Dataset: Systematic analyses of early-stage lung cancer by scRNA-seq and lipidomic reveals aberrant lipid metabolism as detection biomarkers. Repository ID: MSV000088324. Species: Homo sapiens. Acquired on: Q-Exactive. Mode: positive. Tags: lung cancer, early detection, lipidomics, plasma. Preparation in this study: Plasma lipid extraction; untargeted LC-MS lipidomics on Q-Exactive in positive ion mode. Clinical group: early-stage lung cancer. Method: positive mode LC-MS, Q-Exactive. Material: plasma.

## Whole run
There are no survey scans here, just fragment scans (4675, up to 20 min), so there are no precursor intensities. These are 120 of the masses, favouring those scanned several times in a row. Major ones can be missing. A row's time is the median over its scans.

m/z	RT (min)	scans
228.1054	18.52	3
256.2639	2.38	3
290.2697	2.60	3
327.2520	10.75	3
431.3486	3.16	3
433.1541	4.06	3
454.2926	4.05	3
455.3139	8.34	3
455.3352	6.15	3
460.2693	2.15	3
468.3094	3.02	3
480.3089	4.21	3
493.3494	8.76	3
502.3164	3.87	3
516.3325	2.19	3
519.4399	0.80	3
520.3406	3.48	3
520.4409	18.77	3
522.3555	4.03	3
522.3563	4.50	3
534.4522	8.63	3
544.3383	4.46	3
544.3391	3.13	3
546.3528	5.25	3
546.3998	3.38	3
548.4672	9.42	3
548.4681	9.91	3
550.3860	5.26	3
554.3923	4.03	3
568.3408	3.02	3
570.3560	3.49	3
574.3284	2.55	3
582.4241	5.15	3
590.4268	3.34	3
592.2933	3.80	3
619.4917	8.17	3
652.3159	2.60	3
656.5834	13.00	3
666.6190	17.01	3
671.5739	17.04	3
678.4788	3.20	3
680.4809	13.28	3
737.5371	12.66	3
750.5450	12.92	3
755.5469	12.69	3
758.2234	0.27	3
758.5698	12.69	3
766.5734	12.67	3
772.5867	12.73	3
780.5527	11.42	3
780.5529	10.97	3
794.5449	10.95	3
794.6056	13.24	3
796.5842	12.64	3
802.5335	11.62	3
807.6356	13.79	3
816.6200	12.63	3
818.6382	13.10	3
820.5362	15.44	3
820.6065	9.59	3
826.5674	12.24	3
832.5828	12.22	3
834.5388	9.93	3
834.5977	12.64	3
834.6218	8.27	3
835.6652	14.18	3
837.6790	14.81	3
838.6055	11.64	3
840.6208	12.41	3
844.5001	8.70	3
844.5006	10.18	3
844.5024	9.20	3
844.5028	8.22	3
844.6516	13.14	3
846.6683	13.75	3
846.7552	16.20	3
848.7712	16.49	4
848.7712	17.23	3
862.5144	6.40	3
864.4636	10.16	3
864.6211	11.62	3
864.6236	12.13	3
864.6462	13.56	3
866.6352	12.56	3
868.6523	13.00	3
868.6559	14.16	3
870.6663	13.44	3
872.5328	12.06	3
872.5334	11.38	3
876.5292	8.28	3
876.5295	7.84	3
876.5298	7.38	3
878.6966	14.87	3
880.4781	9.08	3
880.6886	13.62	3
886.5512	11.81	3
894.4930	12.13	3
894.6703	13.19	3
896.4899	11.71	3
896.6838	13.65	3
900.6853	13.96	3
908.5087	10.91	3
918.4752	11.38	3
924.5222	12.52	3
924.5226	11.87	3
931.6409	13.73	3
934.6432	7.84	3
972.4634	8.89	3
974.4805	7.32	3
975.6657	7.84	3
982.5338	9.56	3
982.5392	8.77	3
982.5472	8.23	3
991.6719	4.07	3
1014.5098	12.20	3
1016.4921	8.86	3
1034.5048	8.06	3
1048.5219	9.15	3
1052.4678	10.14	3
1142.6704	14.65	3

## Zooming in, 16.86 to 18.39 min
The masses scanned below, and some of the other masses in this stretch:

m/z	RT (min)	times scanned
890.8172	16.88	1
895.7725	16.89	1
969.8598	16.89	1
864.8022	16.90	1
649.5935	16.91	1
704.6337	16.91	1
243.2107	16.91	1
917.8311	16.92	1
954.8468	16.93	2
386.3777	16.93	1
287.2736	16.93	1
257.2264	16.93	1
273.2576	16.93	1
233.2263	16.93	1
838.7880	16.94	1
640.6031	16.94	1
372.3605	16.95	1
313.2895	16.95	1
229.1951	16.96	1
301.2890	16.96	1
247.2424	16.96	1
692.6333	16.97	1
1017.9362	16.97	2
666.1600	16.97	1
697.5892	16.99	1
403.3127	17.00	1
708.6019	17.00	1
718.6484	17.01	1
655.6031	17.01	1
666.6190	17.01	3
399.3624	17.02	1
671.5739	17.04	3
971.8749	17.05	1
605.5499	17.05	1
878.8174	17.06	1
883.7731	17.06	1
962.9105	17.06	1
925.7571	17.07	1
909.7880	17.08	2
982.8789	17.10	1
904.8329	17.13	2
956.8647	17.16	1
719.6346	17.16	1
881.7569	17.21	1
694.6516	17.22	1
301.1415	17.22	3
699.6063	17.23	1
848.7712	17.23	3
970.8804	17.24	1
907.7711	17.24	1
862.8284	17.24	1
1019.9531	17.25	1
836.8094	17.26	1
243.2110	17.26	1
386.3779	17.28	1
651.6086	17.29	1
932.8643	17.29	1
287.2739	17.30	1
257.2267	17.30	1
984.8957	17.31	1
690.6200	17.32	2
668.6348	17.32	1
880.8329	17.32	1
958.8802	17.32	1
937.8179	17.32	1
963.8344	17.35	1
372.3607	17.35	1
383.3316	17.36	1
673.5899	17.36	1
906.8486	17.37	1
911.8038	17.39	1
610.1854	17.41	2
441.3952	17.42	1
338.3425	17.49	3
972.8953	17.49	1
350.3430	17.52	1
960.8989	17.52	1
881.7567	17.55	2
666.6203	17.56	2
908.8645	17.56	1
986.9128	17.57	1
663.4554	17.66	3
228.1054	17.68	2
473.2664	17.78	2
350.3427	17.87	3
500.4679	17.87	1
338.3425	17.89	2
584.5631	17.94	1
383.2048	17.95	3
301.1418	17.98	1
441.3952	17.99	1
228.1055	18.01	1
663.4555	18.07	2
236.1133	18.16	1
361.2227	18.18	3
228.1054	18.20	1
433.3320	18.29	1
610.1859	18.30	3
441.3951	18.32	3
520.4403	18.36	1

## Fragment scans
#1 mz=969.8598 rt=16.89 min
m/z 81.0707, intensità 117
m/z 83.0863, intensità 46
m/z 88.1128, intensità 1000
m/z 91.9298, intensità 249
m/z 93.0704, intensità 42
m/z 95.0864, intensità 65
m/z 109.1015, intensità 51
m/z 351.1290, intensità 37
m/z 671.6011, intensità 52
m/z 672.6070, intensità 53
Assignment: Ion formula C61H113N2O6+; adduct and structure open. Another ion of the same compound would help confirm this.
Annotated peaks: 81.0707 = C6H9+; 83.0863 = C6H11+; 88.1128 = C5H14N+; 93.0704 = C7H9+; 95.0864 = C7H11+; 109.1015 = C8H13+

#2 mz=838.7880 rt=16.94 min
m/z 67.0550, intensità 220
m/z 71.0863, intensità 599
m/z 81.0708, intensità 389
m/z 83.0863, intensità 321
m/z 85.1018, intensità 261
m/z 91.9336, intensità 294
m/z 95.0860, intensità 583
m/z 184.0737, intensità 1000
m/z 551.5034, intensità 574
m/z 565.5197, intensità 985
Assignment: Level 4: C52H104NO6+.
Annotated peaks: 67.0550 = C5H7+; 71.0863 = C5H11+; 81.0708 = C6H9+; 83.0863 = C6H11+; 85.1018 = C6H13+; 95.0860 = C7H11+; 551.5034 = C35H67O4+; 565.5197 = C36H69O4+

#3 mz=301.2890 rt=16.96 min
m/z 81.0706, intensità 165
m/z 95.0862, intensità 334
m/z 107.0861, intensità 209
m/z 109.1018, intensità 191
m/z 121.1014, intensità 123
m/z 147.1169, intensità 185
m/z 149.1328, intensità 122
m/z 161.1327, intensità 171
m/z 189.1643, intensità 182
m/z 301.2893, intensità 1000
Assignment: Ion formula C22H37+; adduct and structure open.
Annotated peaks: 81.0706 = C6H9+; 95.0862 = C7H11+; 107.0861 = C8H11+ (C14H26 lost); 109.1018 = C8H13+ (C14H24 lost); 121.1014 = C9H13+ (C13H24 lost); 147.1169 = C11H15+ (C11H22 lost); 149.1328 = C11H17+ (C11H20 lost); 161.1327 = C12H17+ (C10H20 lost); 189.1643 = C14H21+ (C8H16 lost); 301.2893 = precursor

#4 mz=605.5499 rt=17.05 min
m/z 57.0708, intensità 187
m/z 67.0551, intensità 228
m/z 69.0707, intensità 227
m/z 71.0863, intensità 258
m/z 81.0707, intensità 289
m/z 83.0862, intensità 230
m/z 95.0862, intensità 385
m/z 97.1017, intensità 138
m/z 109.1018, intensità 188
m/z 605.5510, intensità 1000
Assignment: Ion formula C39H73O4+; adduct and structure open. Likely class: Glycerolipids.
Annotated peaks: 57.0708 = C4H9+; 67.0551 = C5H7+; 69.0707 = C5H9+; 71.0863 = C5H11+; 81.0707 = C6H9+; 83.0862 = C6H11+; 95.0862 = C7H11+; 97.1017 = C7H13+; 109.1018 = C8H13+; 605.5510 = precursor

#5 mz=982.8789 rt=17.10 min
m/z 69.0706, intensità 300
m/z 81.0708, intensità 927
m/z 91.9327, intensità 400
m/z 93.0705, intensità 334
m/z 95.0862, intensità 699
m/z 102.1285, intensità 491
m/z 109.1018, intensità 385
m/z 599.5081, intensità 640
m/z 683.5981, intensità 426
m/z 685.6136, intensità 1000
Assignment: Ion formula C63H116NO6+; adduct and structure open. Likely class: Glycerolipids.
Annotated peaks: 69.0706 = C5H9+; 81.0708 = C6H9+; 93.0705 = C7H9+; 95.0862 = C7H11+; 109.1018 = C8H13+; 599.5081 = C39H67O4+; 683.5981 = C45H79O4+; 685.6136 = C45H81O4+

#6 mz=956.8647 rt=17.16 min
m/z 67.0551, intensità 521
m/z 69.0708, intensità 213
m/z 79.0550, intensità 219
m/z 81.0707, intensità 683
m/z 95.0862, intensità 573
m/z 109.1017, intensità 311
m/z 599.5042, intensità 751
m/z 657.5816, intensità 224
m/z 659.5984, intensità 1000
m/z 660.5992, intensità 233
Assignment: Ion formula C61H114NO6+; adduct and structure open. Likely class: Glycerolipids.
Annotated peaks: 67.0551 = C5H7+; 69.0708 = C5H9+; 79.0550 = C6H7+; 81.0707 = C6H9+; 95.0862 = C7H11+; 109.1017 = C8H13+; 599.5042 = C39H67O4+; 657.5816 = C43H77O4+; 659.5984 = C43H79O4+

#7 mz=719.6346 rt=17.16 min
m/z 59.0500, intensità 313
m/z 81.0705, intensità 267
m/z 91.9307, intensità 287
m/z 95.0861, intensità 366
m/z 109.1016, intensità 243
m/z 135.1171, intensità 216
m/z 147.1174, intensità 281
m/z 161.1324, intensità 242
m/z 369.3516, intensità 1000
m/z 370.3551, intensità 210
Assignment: Tentatively CCCCCc1oc(CCCCCCCCCCC(=O)OC2CCC3(C)C(=CCC4C3CCC3(C)C(C(C)CCCC(C)C)CCC43)C2)c(C)c1C or a related isomer (C49H82O3, [M+H]+). Likely class: Steroids and steroid derivatives.
Annotated peaks: 59.0500 = C3H7O+; 81.0705 = C6H9+; 95.0861 = C7H11+; 109.1016 = C8H13+; 135.1171 = C10H15+; 147.1174 = C11H15+; 161.1324 = C12H17+; 369.3516 = C27H45+
Structure candidates for C49H82O3 [M+H]+, most likely first: CCCCCc1oc(CCCCCCCCCCC(=O)OC2CCC3(C)C(=CCC4C3CCC3(C)C(C(C)CCCC(C)C)CCC43)C2)c(C)c1C (0.22); CCCc1oc(CCCCCCCCCCCCC(=O)OC2CCC3(C)C(=CCC4C3CCC3(C)C(C(C)CCCC(C)C)CCC43)C2)c(C)c1C (0.11); none of these (0.67)

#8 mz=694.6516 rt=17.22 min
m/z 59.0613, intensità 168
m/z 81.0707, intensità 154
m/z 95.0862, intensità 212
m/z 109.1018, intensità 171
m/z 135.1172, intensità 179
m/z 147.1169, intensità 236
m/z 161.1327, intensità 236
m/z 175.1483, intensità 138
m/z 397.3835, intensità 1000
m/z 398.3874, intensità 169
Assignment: Ion C47H84NO2+, likely [M+NH4]+ of C47H80O2; structure open. Likely class: Steroids and steroid derivatives.
Annotated peaks: 81.0707 = C6H9+; 95.0862 = C7H11+; 109.1018 = C8H13+; 135.1172 = C10H15+; 147.1169 = C11H15+; 161.1327 = C12H17+; 175.1483 = C13H19+; 397.3835 = C29H49+
Structure candidates for C47H80O2 [M+NH4]+, most likely first: CCCCCCCCC=CCC=CCCCCC(=O)OC1CCC2(C)C(=CCC3C2CCC2(C)C(C(C)CCC(CC)C(C)C)CCC32)C1 (in silico) (0.09); CCCCCCCCCC=CC=CCCCCCC(=O)OC1CCC2(C)C(=CCC3C2CCC2(C)C(C(C)CCC(C)C(C)C)CCC32)C1 (0.04); none of these (0.87)

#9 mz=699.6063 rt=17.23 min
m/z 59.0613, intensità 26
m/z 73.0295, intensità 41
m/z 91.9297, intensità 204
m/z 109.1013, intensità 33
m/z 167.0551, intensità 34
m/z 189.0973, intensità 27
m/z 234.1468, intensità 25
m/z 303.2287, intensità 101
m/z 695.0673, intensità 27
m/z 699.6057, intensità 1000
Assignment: Comes out with scan 8, and the two masses fit one molecule, C47H80O2, as [M+NH4]+ there and [M+Na]+ here. That would make the ion C47H80NaO2+.

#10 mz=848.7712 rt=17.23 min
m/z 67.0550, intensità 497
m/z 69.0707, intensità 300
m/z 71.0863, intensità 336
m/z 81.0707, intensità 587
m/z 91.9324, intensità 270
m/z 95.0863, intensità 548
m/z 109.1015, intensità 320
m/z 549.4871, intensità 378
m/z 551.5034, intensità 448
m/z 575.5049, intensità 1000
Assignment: Ion formula C53H102NO6+; adduct and structure open. Likely class: Glycerolipids.
Annotated peaks: 67.0550 = C5H7+; 69.0707 = C5H9+; 71.0863 = C5H11+; 81.0707 = C6H9+; 95.0863 = C7H11+; 109.1015 = C8H13+; 549.4871 = C35H65O4+; 551.5034 = C35H67O4+; 575.5049 = C37H67O4+

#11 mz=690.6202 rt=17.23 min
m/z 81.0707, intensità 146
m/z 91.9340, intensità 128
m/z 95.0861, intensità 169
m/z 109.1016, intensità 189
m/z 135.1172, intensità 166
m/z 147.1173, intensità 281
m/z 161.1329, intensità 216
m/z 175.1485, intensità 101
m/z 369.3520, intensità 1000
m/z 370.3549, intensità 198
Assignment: [M+NH4]+ of CE 20:4, C47H76O2 (rule-based lipid annotation).
Annotated peaks: 81.0707 = C6H9+; 95.0861 = C7H11+; 109.1016 = C8H13+; 135.1172 = C10H15+; 147.1173 = C11H15+; 161.1329 = C12H17+; 175.1485 = C13H19+; 369.3520 = C27H45+

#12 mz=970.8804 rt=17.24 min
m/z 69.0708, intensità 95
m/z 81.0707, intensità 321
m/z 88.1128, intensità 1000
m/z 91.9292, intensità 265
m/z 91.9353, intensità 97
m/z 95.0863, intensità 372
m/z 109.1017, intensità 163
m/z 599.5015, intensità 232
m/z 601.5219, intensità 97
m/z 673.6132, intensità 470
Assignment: Ion formula C62H116NO6+; adduct and structure open. Likely class: Glycerolipids.
Annotated peaks: 69.0708 = C5H9+; 81.0707 = C6H9+; 95.0863 = C7H11+; 109.1017 = C8H13+; 601.5219 = C39H69O4+; 673.6132 = C44H81O4+

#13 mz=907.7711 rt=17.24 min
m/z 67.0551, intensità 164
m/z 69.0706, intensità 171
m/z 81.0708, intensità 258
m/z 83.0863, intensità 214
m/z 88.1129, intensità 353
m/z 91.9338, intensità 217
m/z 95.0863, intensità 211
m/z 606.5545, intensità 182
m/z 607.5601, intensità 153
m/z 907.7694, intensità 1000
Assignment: Best ion formula, uncertain: C57H104NaO6+.
Annotated peaks: 67.0551 = C5H7+; 69.0706 = C5H9+; 81.0708 = C6H9+; 83.0863 = C6H11+; 95.0863 = C7H11+; 907.7694 = precursor

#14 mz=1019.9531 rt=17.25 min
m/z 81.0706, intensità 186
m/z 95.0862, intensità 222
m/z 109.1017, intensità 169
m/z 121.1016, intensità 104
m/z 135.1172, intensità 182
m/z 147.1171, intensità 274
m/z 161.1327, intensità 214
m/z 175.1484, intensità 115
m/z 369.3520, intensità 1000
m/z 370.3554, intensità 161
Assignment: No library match. No formula scored well. Low-mass fragments fit 135.1172 C10H15+, 121.1016 C9H13+, 109.1017 C8H13+, 95.0862 C7H11+, 81.0706 C6H9+.

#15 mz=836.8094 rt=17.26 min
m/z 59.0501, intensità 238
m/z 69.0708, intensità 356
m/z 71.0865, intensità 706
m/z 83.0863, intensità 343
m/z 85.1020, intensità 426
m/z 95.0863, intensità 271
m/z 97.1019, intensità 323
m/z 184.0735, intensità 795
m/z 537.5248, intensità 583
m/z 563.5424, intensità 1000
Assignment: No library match. No formula scored well. Low-mass fragments fit 97.1019 C7H13+, 95.0863 C7H11+, 85.1020 C6H13+, 83.0863 C6H11+, 71.0865 C5H11+, 69.0708 C5H9+, 59.0501 C3H7O+.

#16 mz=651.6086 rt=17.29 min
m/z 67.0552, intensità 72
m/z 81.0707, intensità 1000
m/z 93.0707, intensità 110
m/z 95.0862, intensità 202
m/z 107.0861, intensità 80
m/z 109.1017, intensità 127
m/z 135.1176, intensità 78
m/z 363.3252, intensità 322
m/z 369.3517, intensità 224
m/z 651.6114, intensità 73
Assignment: Tentatively the lipid CE 18:1 (C45H78O2, [M+H]+).
Annotated peaks: 67.0552 = C5H7+; 81.0707 = C6H9+; 93.0707 = C7H9+; 95.0862 = C7H11+; 107.0861 = C8H11+; 109.1017 = C8H13+; 135.1176 = C10H15+; 363.3252 = C24H43O2+; 369.3517 = C27H45+; 651.6114 = precursor

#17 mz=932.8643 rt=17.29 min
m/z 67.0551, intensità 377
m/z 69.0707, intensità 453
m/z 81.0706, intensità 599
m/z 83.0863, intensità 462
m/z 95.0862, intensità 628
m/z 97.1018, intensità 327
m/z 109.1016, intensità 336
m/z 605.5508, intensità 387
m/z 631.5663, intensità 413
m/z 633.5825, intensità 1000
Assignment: Level 3: TG 56:2 | C59H110O6 | [M+NH4]+.
Annotated peaks: 67.0551 = C5H7+; 69.0707 = C5H9+; 81.0706 = C6H9+; 83.0863 = C6H11+; 95.0862 = C7H11+; 97.1018 = C7H13+; 109.1016 = C8H13+; 605.5508 = C39H73O4+; 631.5663 = C41H75O4+; 633.5825 = C41H77O4+

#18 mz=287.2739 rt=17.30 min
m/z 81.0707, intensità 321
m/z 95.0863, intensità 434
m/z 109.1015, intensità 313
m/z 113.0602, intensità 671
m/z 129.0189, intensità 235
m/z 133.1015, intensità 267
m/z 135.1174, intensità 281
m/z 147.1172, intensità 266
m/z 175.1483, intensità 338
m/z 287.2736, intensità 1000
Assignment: Ion formula C21H35+; adduct and structure open.
Annotated peaks: 81.0707 = C6H9+; 95.0863 = C7H11+ (C14H24 lost); 109.1015 = C8H13+ (C13H22 lost); 133.1015 = C10H13+ (C11H22 lost); 135.1174 = C10H15+ (C11H20 lost); 147.1172 = C11H15+ (C10H20 lost); 175.1483 = C13H19+ (C8H16 lost); 287.2736 = precursor

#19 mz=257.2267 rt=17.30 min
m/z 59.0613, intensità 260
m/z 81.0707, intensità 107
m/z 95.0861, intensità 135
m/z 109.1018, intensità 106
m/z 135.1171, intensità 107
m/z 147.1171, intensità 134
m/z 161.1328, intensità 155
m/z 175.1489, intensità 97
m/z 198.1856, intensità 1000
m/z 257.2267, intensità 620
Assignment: Ion formula C19H29+; adduct and structure open.

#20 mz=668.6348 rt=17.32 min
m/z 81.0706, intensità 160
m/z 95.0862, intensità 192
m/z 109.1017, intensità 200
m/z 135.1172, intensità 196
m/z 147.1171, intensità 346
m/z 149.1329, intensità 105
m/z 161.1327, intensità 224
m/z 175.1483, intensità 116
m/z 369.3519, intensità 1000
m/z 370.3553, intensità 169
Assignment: Appears at about the same time as scan 16, and together they fit one molecule, C45H78O2, as [M+H]+ there and [M+NH4]+ here. cholesteryl ester; CE 18:1; C45H78O2; [M+NH4]+. The chain is known only by its carbons and double bonds.
Annotated peaks: 81.0706 = C6H9+; 95.0862 = C7H11+; 109.1017 = C8H13+; 135.1172 = C10H15+; 147.1171 = C11H15+; 149.1329 = C11H17+; 161.1327 = C12H17+; 175.1483 = C13H19+; 369.3519 = C27H45+

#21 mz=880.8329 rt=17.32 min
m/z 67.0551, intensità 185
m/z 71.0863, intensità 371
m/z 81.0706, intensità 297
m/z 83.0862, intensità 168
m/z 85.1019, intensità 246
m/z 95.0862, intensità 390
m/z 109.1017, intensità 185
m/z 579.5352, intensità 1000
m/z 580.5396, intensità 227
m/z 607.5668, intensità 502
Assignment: Level 3: TG 52:0 | C55H106O6 | [M+NH4]+. Sum composition; the individual chains are not resolved.
Annotated peaks: 67.0551 = C5H7+; 71.0863 = C5H11+; 81.0706 = C6H9+; 83.0862 = C6H11+; 85.1019 = C6H13+; 95.0862 = C7H11+; 109.1017 = C8H13+; 579.5352 = C37H71O4+; 607.5668 = C39H75O4+

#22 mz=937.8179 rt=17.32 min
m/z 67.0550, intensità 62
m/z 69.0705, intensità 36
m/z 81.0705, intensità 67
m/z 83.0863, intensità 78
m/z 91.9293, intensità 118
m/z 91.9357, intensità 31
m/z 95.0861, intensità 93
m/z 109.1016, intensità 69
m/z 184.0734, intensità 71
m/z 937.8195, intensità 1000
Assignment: Comes out with scan 17, and together they fit one molecule, C59H110O6, as [M+NH4]+ there and [M+Na]+ here. Without that clue: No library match. No formula scored well. Low-mass fragments fit 109.1016 C8H13+, 95.0861 C7H11+, 83.0863 C6H11+, 81.0705 C6H9+, 69.0705 C5H9+, 67.0550 C5H7+.

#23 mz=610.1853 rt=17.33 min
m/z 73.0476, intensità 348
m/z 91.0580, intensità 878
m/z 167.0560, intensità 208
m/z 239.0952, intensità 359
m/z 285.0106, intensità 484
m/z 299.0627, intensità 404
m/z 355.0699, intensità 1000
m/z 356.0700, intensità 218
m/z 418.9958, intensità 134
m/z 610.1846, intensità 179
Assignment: Reads as siloxane background ion.

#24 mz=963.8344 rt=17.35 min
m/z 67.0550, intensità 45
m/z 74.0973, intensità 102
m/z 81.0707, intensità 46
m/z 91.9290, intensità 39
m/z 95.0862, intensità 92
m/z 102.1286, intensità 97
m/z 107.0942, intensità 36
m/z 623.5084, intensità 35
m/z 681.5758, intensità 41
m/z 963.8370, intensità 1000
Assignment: Best ion formula, uncertain: C61H112NaO6+.

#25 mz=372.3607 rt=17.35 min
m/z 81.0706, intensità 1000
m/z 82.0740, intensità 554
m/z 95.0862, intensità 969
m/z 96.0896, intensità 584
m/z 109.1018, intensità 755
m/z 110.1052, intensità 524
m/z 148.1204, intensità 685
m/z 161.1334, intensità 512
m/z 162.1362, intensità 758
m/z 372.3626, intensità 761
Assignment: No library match. No formula scored well. Low-mass fragments fit 161.1334 C12H17+, 109.1018 C8H13+, 95.0862 C7H11+, 81.0706 C6H9+.

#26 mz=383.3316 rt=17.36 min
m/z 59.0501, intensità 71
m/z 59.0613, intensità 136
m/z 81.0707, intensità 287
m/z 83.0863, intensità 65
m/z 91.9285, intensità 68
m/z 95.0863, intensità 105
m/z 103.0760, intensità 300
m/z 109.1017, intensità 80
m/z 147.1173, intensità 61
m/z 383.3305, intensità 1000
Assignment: Ion formula C27H43O+; adduct and structure open. This scan alone may not settle the call.
Annotated peaks: 59.0501 = C3H7O+; 81.0707 = C6H9+; 83.0863 = C6H11+; 95.0863 = C7H11+; 109.1017 = C8H13+; 147.1173 = C11H15+; 383.3305 = precursor

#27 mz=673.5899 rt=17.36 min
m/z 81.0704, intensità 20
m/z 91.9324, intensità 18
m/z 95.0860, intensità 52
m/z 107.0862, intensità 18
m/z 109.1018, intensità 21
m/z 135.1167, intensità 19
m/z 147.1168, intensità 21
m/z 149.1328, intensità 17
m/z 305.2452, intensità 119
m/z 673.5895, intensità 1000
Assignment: Comes out with scan 11, and the two masses fit one molecule, C47H76O2, as [M+NH4]+ there and [M+H]+ here. Going by this scan only: Ion C45H78NaO2+, likely [M+Na]+ of C45H78O2; structure open. Likely class: Steroids and steroid derivatives. This scan alone may not settle the call.
Annotated peaks: 81.0704 = C6H9+; 95.0860 = C7H11+; 107.0862 = C8H11+; 109.1018 = C8H13+; 135.1167 = C10H15+; 147.1168 = C11H15+; 149.1328 = C11H17+; 305.2452 = C18H34NaO2+; 673.5895 = precursor

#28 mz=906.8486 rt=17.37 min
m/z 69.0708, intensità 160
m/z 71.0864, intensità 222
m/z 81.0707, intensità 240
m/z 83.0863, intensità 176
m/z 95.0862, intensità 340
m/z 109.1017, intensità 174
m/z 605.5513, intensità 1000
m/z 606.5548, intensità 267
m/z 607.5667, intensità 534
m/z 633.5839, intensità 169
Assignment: [M+NH4]+ of TG 54:1, C57H108O6 (rule-based lipid annotation).
Annotated peaks: 69.0708 = C5H9+; 71.0864 = C5H11+; 81.0707 = C6H9+; 83.0863 = C6H11+; 95.0862 = C7H11+; 109.1017 = C8H13+; 605.5513 = C39H73O4+; 607.5667 = C39H75O4+; 633.5839 = C41H77O4+

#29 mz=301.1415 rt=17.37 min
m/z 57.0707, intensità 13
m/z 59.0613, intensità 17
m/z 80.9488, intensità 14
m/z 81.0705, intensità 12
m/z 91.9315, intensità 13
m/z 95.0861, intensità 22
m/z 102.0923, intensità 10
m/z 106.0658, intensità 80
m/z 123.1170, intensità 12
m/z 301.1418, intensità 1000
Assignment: Best ion formula, uncertain: C16H22NaO4+. This scan alone may not settle the call.

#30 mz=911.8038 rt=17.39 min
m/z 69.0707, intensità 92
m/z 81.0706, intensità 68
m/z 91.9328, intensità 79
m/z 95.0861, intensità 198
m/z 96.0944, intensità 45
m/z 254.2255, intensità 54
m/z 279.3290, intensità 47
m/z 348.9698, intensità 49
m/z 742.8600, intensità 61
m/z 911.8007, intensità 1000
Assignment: Elutes with scan 28, and together they fit one molecule, C57H108O6, as [M+NH4]+ there and [M+Na]+ here. That would make the ion C57H108NaO6+.
Annotated peaks: 69.0707 = C5H9+; 81.0706 = C6H9+; 95.0861 = C7H11+; 911.8007 = precursor

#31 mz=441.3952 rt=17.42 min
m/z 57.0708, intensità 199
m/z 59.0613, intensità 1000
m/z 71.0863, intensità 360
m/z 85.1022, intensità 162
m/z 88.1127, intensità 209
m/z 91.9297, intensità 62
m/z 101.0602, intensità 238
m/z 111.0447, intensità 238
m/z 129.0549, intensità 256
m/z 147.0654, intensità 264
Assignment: Ion C27H53O4+, likely [M+H]+ of C27H52O4; structure open. Likely class: Fatty Acyls.
Annotated peaks: 57.0708 = C4H9+; 71.0863 = C5H11+; 85.1022 = C6H13+; 101.0602 = C5H9O2+; 111.0447 = C6H7O2+; 129.0549 = C6H9O3+; 147.0654 = C6H11O4+
Structure candidates for C27H52O4 [M+H]+, most likely first: CCCCCCCCCCCCCOC(=O)CCCCC(=O)OCCCCCCCC (in silico) (0.14); none of these (0.86)

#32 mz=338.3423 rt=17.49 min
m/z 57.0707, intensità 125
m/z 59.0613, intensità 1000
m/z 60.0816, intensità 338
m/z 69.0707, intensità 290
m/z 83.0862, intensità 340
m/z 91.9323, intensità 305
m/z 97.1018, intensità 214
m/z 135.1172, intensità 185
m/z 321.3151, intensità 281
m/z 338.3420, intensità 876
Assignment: Ion C22H44NO+, likely [M+H]+ of C22H43NO; structure open.
Annotated peaks: 57.0707 = C4H9+; 60.0816 = C3H10N+; 69.0707 = C5H9+; 83.0862 = C6H11+; 97.1018 = C7H13+; 135.1172 = C10H15+; 321.3151 = C22H41O+ (NH3 lost); 338.3420 = precursor

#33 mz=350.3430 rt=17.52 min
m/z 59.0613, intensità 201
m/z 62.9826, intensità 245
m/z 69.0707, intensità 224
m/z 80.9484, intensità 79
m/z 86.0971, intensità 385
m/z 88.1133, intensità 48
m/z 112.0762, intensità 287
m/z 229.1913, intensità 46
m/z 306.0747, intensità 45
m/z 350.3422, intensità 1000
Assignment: Ion C23H44NO+, likely [M+H]+ of C23H43NO; structure open. Likely class: Piperidines.
Annotated peaks: 69.0707 = C5H9+; 86.0971 = C5H12N+; 88.1133 = C5H14N+; 112.0762 = C6H10NO+; 350.3422 = precursor

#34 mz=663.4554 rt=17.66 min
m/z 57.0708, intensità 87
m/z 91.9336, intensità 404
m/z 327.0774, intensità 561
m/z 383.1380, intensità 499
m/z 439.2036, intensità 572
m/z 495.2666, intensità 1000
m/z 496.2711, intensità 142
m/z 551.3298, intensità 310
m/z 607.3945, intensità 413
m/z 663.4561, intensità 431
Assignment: Likely Tris(2,4-di-tert-butylphenyl)phosphate, CC(C)(C)c1ccc(OP(=O)(Oc2ccc(C(C)(C)C)cc2C(C)(C)C)Oc2ccc(C(C)(C)C)cc2C(C)(C)C)c(C(C)(C)C)c1 or a close isomer (C42H63O4P, [M+H]+). Likely class: Organic phosphoric acids and derivatives.
Annotated peaks: 57.0708 = C4H9+; 327.0774 = C18H16O4P+; 439.2036 = C26H32O4P+; 495.2666 = C30H40O4P+ (C12H24 lost); 551.3298 = C34H48O4P+ (C8H16 lost); 607.3945 = C38H56O4P+ (C4H8 lost); 663.4561 = precursor
Structure candidates for C42H63O4P [M+H]+, most likely first: Tris(2,4-di-tert-butylphenyl)phosphate, CC(C)(C)c1ccc(OP(=O)(Oc2ccc(C(C)(C)C)cc2C(C)(C)C)Oc2ccc(C(C)(C)C)cc2C(C)(C)C)c(C(C)(C)C)c1 (0.44); none of these (0.56)

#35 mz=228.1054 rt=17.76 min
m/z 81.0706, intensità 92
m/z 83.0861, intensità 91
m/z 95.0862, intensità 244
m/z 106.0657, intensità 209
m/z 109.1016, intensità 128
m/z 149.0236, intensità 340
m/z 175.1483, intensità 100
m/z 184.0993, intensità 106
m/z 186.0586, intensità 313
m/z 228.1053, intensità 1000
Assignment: Best ion formula, uncertain: C11H18NO2S+. The call may need more than this one scan.
Annotated peaks: 81.0706 = C6H9+ (C5H9NO2S lost); 83.0861 = C6H11+ (C5H7NO2S lost); 95.0862 = C7H11+ (C4H7NO2S lost); 106.0657 = C7H8N+ (C4H10O2S lost); 109.1016 = C8H13+ (C3H5NO2S lost); 186.0586 = C8H12NO2S+ (C3H6 lost); 228.1053 = precursor

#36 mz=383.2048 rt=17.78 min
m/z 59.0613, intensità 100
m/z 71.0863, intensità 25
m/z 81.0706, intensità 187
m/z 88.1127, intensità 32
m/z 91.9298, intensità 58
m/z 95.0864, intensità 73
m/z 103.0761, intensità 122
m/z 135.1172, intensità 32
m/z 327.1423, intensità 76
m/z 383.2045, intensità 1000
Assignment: [M+Na]+ of C18H32O7, probably Tributyl citrate, CCCCOC(=O)CC(O)(CC(=O)OCCCC)C(=O)OCCCC.
Annotated peaks: 71.0863 = C5H11+; 81.0706 = C6H9+; 95.0864 = C7H11+; 103.0761 = C5H11O2+ (*C(=O)OCCCC); 135.1172 = C10H15+; 327.1423 = C14H24NaO7+ (C4H8 lost); 383.2045 = precursor
Structure candidates for C18H32O7 [M+Na]+, most likely first: Tributyl citrate, CCCCOC(=O)CC(O)(CC(=O)OCCCC)C(=O)OCCCC (0.78); none of these (0.22)

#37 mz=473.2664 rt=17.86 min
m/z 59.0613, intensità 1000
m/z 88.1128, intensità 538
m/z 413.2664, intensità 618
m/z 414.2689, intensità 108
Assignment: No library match. Formula candidates: C26H37N2O6+, score 0.08. Low-mass fragments fit 88.1128 C5H14N+, 59.0613 C2H7N2+.

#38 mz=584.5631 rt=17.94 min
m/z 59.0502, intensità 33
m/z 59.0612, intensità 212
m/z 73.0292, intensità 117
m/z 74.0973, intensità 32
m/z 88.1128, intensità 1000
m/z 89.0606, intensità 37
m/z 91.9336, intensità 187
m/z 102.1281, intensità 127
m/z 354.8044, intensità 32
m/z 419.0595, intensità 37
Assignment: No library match. Formula candidates: C36H74NO4+, score 0.74. Low-mass fragments fit 102.1281 C6H16N+, 88.1128 C5H14N+, 73.0292 C3H5O2+.

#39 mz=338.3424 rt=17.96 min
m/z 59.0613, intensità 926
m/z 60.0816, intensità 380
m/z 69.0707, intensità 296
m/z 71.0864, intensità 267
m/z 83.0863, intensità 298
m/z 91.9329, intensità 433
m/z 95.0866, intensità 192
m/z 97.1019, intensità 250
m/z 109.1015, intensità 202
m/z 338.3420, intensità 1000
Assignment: Ion C22H44NO+, likely [M+H]+ of C22H43NO; structure open.
Annotated peaks: 60.0816 = C3H10N+; 69.0707 = C5H9+; 71.0864 = C5H11+; 83.0863 = C6H11+; 95.0866 = C7H11+; 97.1019 = C7H13+; 109.1015 = C8H13+; 338.3420 = precursor

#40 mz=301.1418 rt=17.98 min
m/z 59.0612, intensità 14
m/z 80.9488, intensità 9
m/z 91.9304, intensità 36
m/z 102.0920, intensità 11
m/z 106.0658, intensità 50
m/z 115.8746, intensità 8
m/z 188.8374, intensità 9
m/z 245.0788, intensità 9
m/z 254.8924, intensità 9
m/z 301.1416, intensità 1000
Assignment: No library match. No formula scored well. Losses from the precursor: C4H8 to 245.0788. Low-mass fragments fit 106.0658 C7H8N+, 59.0612 C2H7N2+.

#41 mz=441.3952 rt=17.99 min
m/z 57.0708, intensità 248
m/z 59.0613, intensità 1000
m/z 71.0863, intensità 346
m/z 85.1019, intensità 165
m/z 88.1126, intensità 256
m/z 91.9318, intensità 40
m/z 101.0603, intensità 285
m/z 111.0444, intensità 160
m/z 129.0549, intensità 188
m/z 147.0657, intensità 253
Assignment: Ion C27H53O4+, likely [M+H]+ of C27H52O4; structure open. Likely class: Fatty Acyls.
Annotated peaks: 57.0708 = C4H9+; 71.0863 = C5H11+; 85.1019 = C6H13+; 101.0603 = C5H9O2+; 111.0444 = C6H7O2+; 129.0549 = C6H9O3+; 147.0657 = C6H11O4+
Structure candidates for C27H52O4 [M+H]+, most likely first: CCCCCCCCCCCCCOC(=O)CCCCC(=O)OCCCCCCCC (in silico) (0.14); none of these (0.86)

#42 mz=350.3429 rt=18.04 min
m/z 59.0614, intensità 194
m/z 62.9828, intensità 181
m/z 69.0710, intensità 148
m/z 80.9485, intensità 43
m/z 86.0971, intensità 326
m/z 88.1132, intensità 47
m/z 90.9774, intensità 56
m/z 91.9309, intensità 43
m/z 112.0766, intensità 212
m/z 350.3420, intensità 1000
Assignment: Ion C23H44NO+, likely [M+H]+ of C23H43NO; structure open. Likely class: Piperidines.
Annotated peaks: 69.0710 = C5H9+; 86.0971 = C5H12N+; 88.1132 = C5H14N+; 112.0766 = C6H10NO+; 350.3420 = precursor

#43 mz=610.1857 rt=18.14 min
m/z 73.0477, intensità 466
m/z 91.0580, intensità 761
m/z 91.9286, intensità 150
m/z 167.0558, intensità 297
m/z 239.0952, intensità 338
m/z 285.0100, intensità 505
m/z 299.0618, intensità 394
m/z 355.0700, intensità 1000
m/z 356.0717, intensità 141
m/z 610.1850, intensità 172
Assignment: Reads as siloxane background ion.

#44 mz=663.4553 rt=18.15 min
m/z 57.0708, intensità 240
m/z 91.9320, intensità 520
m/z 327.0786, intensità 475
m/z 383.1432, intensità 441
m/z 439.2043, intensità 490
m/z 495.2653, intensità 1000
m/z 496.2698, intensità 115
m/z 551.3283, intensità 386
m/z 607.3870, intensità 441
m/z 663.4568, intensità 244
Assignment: Likely Tris(2,4-di-tert-butylphenyl)phosphate, CC(C)(C)c1ccc(OP(=O)(Oc2ccc(C(C)(C)C)cc2C(C)(C)C)Oc2ccc(C(C)(C)C)cc2C(C)(C)C)c(C(C)(C)C)c1 or a close isomer (C42H63O4P, [M+H]+). Likely class: Organic phosphoric acids and derivatives.
Annotated peaks: 57.0708 = C4H9+; 327.0786 = C18H16O4P+; 383.1432 = C22H24O4P+; 439.2043 = C26H32O4P+; 495.2653 = C30H40O4P+ (C12H24 lost); 551.3283 = C34H48O4P+ (C8H16 lost); 663.4568 = precursor
Structure candidates for C42H63O4P [M+H]+, most likely first: Tris(2,4-di-tert-butylphenyl)phosphate, CC(C)(C)c1ccc(OP(=O)(Oc2ccc(C(C)(C)C)cc2C(C)(C)C)Oc2ccc(C(C)(C)C)cc2C(C)(C)C)c(C(C)(C)C)c1 (0.43); none of these (0.57)

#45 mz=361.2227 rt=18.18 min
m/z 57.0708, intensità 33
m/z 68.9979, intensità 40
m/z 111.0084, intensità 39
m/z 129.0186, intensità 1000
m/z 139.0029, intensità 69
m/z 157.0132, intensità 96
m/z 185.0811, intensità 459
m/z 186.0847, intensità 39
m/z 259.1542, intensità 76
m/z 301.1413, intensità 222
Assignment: Likely Tributyl citrate, CCCCOC(=O)CC(O)(CC(=O)OCCCC)C(=O)OCCCC or a close isomer (C18H32O7, [M+H]+). Likely class: Carboxylic acids and derivatives.
Annotated peaks: 129.0186 = C5H5O4+; 157.0132 = C6H5O5+; 185.0811 = C9H13O4+ (C9H20O3 lost); 259.1542 = C13H23O5+ (C5H10O2 lost)
Structure candidates for C18H32O7 [M+H]+, most likely first: Tributyl citrate, CCCCOC(=O)CC(O)(CC(=O)OCCCC)C(=O)OCCCC (0.40); tris(2-methylpropyl) 2-hydroxypropane-1,2,3-tricarboxylate, CC(C)COC(=O)CC(O)(CC(=O)OCC(C)C)C(=O)OCC(C)C (0.05); none of these (0.55)

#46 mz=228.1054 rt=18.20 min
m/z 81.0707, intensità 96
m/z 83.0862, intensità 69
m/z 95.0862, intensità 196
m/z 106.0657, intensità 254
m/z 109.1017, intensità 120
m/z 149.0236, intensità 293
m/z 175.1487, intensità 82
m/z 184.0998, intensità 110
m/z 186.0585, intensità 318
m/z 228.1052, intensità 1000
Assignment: Best ion formula, uncertain: C11H18NO2S+. The call may need more than this one scan.
Annotated peaks: 81.0707 = C6H9+ (C5H9NO2S lost); 83.0862 = C6H11+ (C5H7NO2S lost); 95.0862 = C7H11+ (C4H7NO2S lost); 106.0657 = C7H8N+ (C4H10O2S lost); 109.1017 = C8H13+ (C3H5NO2S lost); 186.0585 = C8H12NO2S+ (C3H6 lost); 228.1052 = precursor

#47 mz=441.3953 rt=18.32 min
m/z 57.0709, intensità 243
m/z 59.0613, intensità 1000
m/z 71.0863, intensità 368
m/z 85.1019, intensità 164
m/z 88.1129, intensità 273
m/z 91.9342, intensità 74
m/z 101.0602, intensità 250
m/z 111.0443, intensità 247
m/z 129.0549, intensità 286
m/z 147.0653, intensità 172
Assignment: Ion C27H53O4+, likely [M+H]+ of C27H52O4; structure open. Likely class: Fatty Acyls.
Annotated peaks: 57.0709 = C4H9+; 71.0863 = C5H11+; 85.1019 = C6H13+; 101.0602 = C5H9O2+; 111.0443 = C6H7O2+; 129.0549 = C6H9O3+; 147.0653 = C6H11O4+
Structure candidates for C27H52O4 [M+H]+, most likely first: CCCCCCCCCCCCCOC(=O)CCCCC(=O)OCCCCCCCC (in silico) (0.14); none of these (0.86)

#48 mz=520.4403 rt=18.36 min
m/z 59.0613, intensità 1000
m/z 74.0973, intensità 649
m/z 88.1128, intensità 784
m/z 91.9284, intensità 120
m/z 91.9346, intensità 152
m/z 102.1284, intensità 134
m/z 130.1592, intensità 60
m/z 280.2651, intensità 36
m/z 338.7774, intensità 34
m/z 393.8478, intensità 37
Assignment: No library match. No formula scored well. Low-mass fragments fit 130.1592 C8H20N+, 102.1284 C6H16N+, 88.1128 C5H14N+, 74.0973 C4H12N+, 59.0613 C2H7N2+.

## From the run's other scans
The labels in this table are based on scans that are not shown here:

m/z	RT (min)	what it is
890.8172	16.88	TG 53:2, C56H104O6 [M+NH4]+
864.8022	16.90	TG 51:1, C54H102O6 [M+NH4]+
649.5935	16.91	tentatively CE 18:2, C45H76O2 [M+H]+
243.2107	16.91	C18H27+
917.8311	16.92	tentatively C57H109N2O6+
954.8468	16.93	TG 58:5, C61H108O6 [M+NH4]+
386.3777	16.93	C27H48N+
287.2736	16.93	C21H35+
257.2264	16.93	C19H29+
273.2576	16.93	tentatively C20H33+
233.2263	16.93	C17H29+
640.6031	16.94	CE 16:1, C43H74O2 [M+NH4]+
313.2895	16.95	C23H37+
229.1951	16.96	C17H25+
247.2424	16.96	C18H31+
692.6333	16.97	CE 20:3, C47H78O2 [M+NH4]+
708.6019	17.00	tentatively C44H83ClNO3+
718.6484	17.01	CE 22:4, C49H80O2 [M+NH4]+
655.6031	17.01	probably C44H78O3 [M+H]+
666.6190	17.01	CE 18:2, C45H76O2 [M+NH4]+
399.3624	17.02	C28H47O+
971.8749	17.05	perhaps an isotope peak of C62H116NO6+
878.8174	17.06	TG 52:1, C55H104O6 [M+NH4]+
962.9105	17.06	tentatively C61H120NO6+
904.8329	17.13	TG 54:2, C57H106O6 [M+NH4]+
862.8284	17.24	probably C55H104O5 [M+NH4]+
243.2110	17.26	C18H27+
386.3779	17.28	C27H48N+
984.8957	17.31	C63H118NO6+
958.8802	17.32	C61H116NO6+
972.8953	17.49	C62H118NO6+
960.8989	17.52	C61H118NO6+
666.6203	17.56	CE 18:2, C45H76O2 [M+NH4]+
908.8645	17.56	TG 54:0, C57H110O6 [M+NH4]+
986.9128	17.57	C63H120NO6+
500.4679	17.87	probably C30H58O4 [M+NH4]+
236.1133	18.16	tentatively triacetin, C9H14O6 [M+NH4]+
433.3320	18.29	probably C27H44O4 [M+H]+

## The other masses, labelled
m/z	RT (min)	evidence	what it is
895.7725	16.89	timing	probably [M+Na]+ of the molecule that gives 890.8172 (TG 53:2)
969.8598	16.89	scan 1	probably C61H113N2O6+
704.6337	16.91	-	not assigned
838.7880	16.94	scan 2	C52H104NO6+
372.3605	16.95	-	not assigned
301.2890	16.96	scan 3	C22H37+
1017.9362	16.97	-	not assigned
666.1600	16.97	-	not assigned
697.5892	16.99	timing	probably [M+Na]+ of the molecule that gives 692.6333 (CE 20:3)
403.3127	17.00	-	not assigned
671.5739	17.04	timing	probably [M+Na]+ of the molecule that gives 666.6190 (CE 18:2)
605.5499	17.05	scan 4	C39H73O4+
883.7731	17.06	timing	probably [M+Na]+ of the molecule that gives 878.8174 (TG 52:1)
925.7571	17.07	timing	probably [M+K]+ of the molecule that gives 904.8329 (TG 54:2)
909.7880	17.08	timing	probably [M+Na]+ of the molecule that gives 904.8329 (TG 54:2)
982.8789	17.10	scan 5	C63H116NO6+
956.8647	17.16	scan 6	C61H114NO6+
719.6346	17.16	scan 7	tentatively CCCCCc1oc(CCCCCCCCCCC(=O)OC2CCC3(C)C(=CCC4C3CCC3(C)C(C(C)CCCC(C)C)CCC43)C2)c(C)c1C or an isomer, C49H82O3 [M+H]+
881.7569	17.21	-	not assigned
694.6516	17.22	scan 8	probably C47H80O2 [M+NH4]+
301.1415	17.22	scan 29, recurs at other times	tentatively C16H22NaO4+ (perhaps background, or a peak's tail)
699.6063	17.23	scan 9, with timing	probably [M+Na]+ of the molecule that gives 694.6516 (C47H80O2)
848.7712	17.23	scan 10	C53H102NO6+
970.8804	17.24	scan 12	C62H116NO6+
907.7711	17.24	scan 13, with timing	tentatively C57H104NaO6+, though it may just be [M+2Na-H]+ of the molecule that gives 880.8329 (TG 52:0)
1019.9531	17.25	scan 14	not assigned
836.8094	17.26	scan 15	not assigned
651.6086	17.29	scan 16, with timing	probably [M+H]+ of the molecule that gives 668.6348 (CE 18:1)
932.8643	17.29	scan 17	TG 56:2, C59H110O6 [M+NH4]+
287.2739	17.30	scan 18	C21H35+
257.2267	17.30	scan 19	probably C19H29+
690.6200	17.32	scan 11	CE 20:4, C47H76O2 [M+NH4]+
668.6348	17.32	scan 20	CE 18:1, C45H78O2 [M+NH4]+
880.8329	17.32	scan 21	TG 52:0, C55H106O6 [M+NH4]+
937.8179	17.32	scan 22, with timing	probably [M+Na]+ of the molecule that gives 932.8643 (TG 56:2)
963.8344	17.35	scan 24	tentatively C61H112NaO6+
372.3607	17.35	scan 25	not assigned
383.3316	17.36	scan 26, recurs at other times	probably C27H43O+ (perhaps background, or a peak's tail)
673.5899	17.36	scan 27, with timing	probably [M+Na]+ of the molecule that gives 668.6348 (CE 18:1)
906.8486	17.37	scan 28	TG 54:1, C57H108O6 [M+NH4]+
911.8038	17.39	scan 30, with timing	probably [M+Na]+ of the molecule that gives 906.8486 (TG 54:1)
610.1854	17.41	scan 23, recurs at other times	probably a siloxane background ion (perhaps background, or a peak's tail)
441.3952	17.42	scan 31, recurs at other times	probably C27H52O4 [M+H]+ (perhaps background, or a peak's tail)
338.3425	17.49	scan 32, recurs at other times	probably C22H43NO [M+H]+ (perhaps background, or a peak's tail)
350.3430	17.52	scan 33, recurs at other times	probably C23H43NO [M+H]+ (perhaps background, or a peak's tail)
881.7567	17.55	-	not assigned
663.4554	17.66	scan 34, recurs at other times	likely Tris(2,4-di-tert-butylphenyl)phosphate or an isomer, C42H63O4P [M+H]+, usually a lab contaminant (perhaps background, or a peak's tail)
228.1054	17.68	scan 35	tentatively C11H18NO2S+
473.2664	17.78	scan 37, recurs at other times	not assigned (perhaps background, or a peak's tail)
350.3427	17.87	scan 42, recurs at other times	probably C23H43NO [M+H]+ (perhaps background, or a peak's tail)
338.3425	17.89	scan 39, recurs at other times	probably C22H43NO [M+H]+ (perhaps background, or a peak's tail)
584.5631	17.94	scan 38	not assigned
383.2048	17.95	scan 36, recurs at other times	likely Tributyl citrate, C18H32O7 [M+Na]+, usually a lab contaminant (perhaps background, or a peak's tail)
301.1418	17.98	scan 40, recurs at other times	not assigned (perhaps background, or a peak's tail)
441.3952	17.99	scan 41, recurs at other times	probably C27H52O4 [M+H]+ (perhaps background, or a peak's tail)
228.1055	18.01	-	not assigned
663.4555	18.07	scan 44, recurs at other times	likely Tris(2,4-di-tert-butylphenyl)phosphate or an isomer, C42H63O4P [M+H]+, usually a lab contaminant (perhaps background, or a peak's tail)
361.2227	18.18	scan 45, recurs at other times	likely Tributyl citrate or an isomer, C18H32O7 [M+H]+, usually a lab contaminant (perhaps background, or a peak's tail)
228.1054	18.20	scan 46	tentatively C11H18NO2S+
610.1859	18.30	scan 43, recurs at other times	probably a siloxane background ion (perhaps background, or a peak's tail)
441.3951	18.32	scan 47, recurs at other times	probably C27H52O4 [M+H]+ (perhaps background, or a peak's tail)
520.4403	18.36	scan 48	not assigned

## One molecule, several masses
- At 16.88 min, 2 masses probably come from one molecule, TG 53:2 (C56H104O6): 890.8172 [M+NH4]+ and 895.7725 [M+Na]+.
- At 16.97 min, 2 masses probably come from one molecule, CE 20:3 (C47H78O2): 692.6333 [M+NH4]+ and 697.5892 [M+Na]+.
- At 17.01 min, 2 masses probably come from one molecule, CE 18:2 (C45H76O2): 666.6190 [M+NH4]+ and 671.5739 [M+Na]+.
- At 17.06 min, 2 masses probably come from one molecule, TG 52:1 (C55H104O6): 878.8174 [M+NH4]+ and 883.7731 [M+Na]+.
- At 17.13 min, 3 masses probably come from one molecule, TG 54:2 (C57H106O6): 904.8329 [M+NH4]+, 909.7880 [M+Na]+ and 925.7571 [M+K]+.
- At 17.22 min, 2 masses probably come from one molecule, C47H80O2: 694.6516 [M+NH4]+ and 699.6063 [M+Na]+.
- At 17.29 min, 2 masses probably come from one molecule, TG 56:2 (C59H110O6): 932.8643 [M+NH4]+ and 937.8179 [M+Na]+.
- At 17.32 min, 3 masses probably come from one molecule, CE 18:1 (C45H78O2): 668.6348 [M+NH4]+, 651.6086 [M+H]+ and 673.5899 [M+Na]+.
- At 17.37 min, 2 masses probably come from one molecule, TG 54:1 (C57H108O6): 906.8486 [M+NH4]+ and 911.8038 [M+Na]+.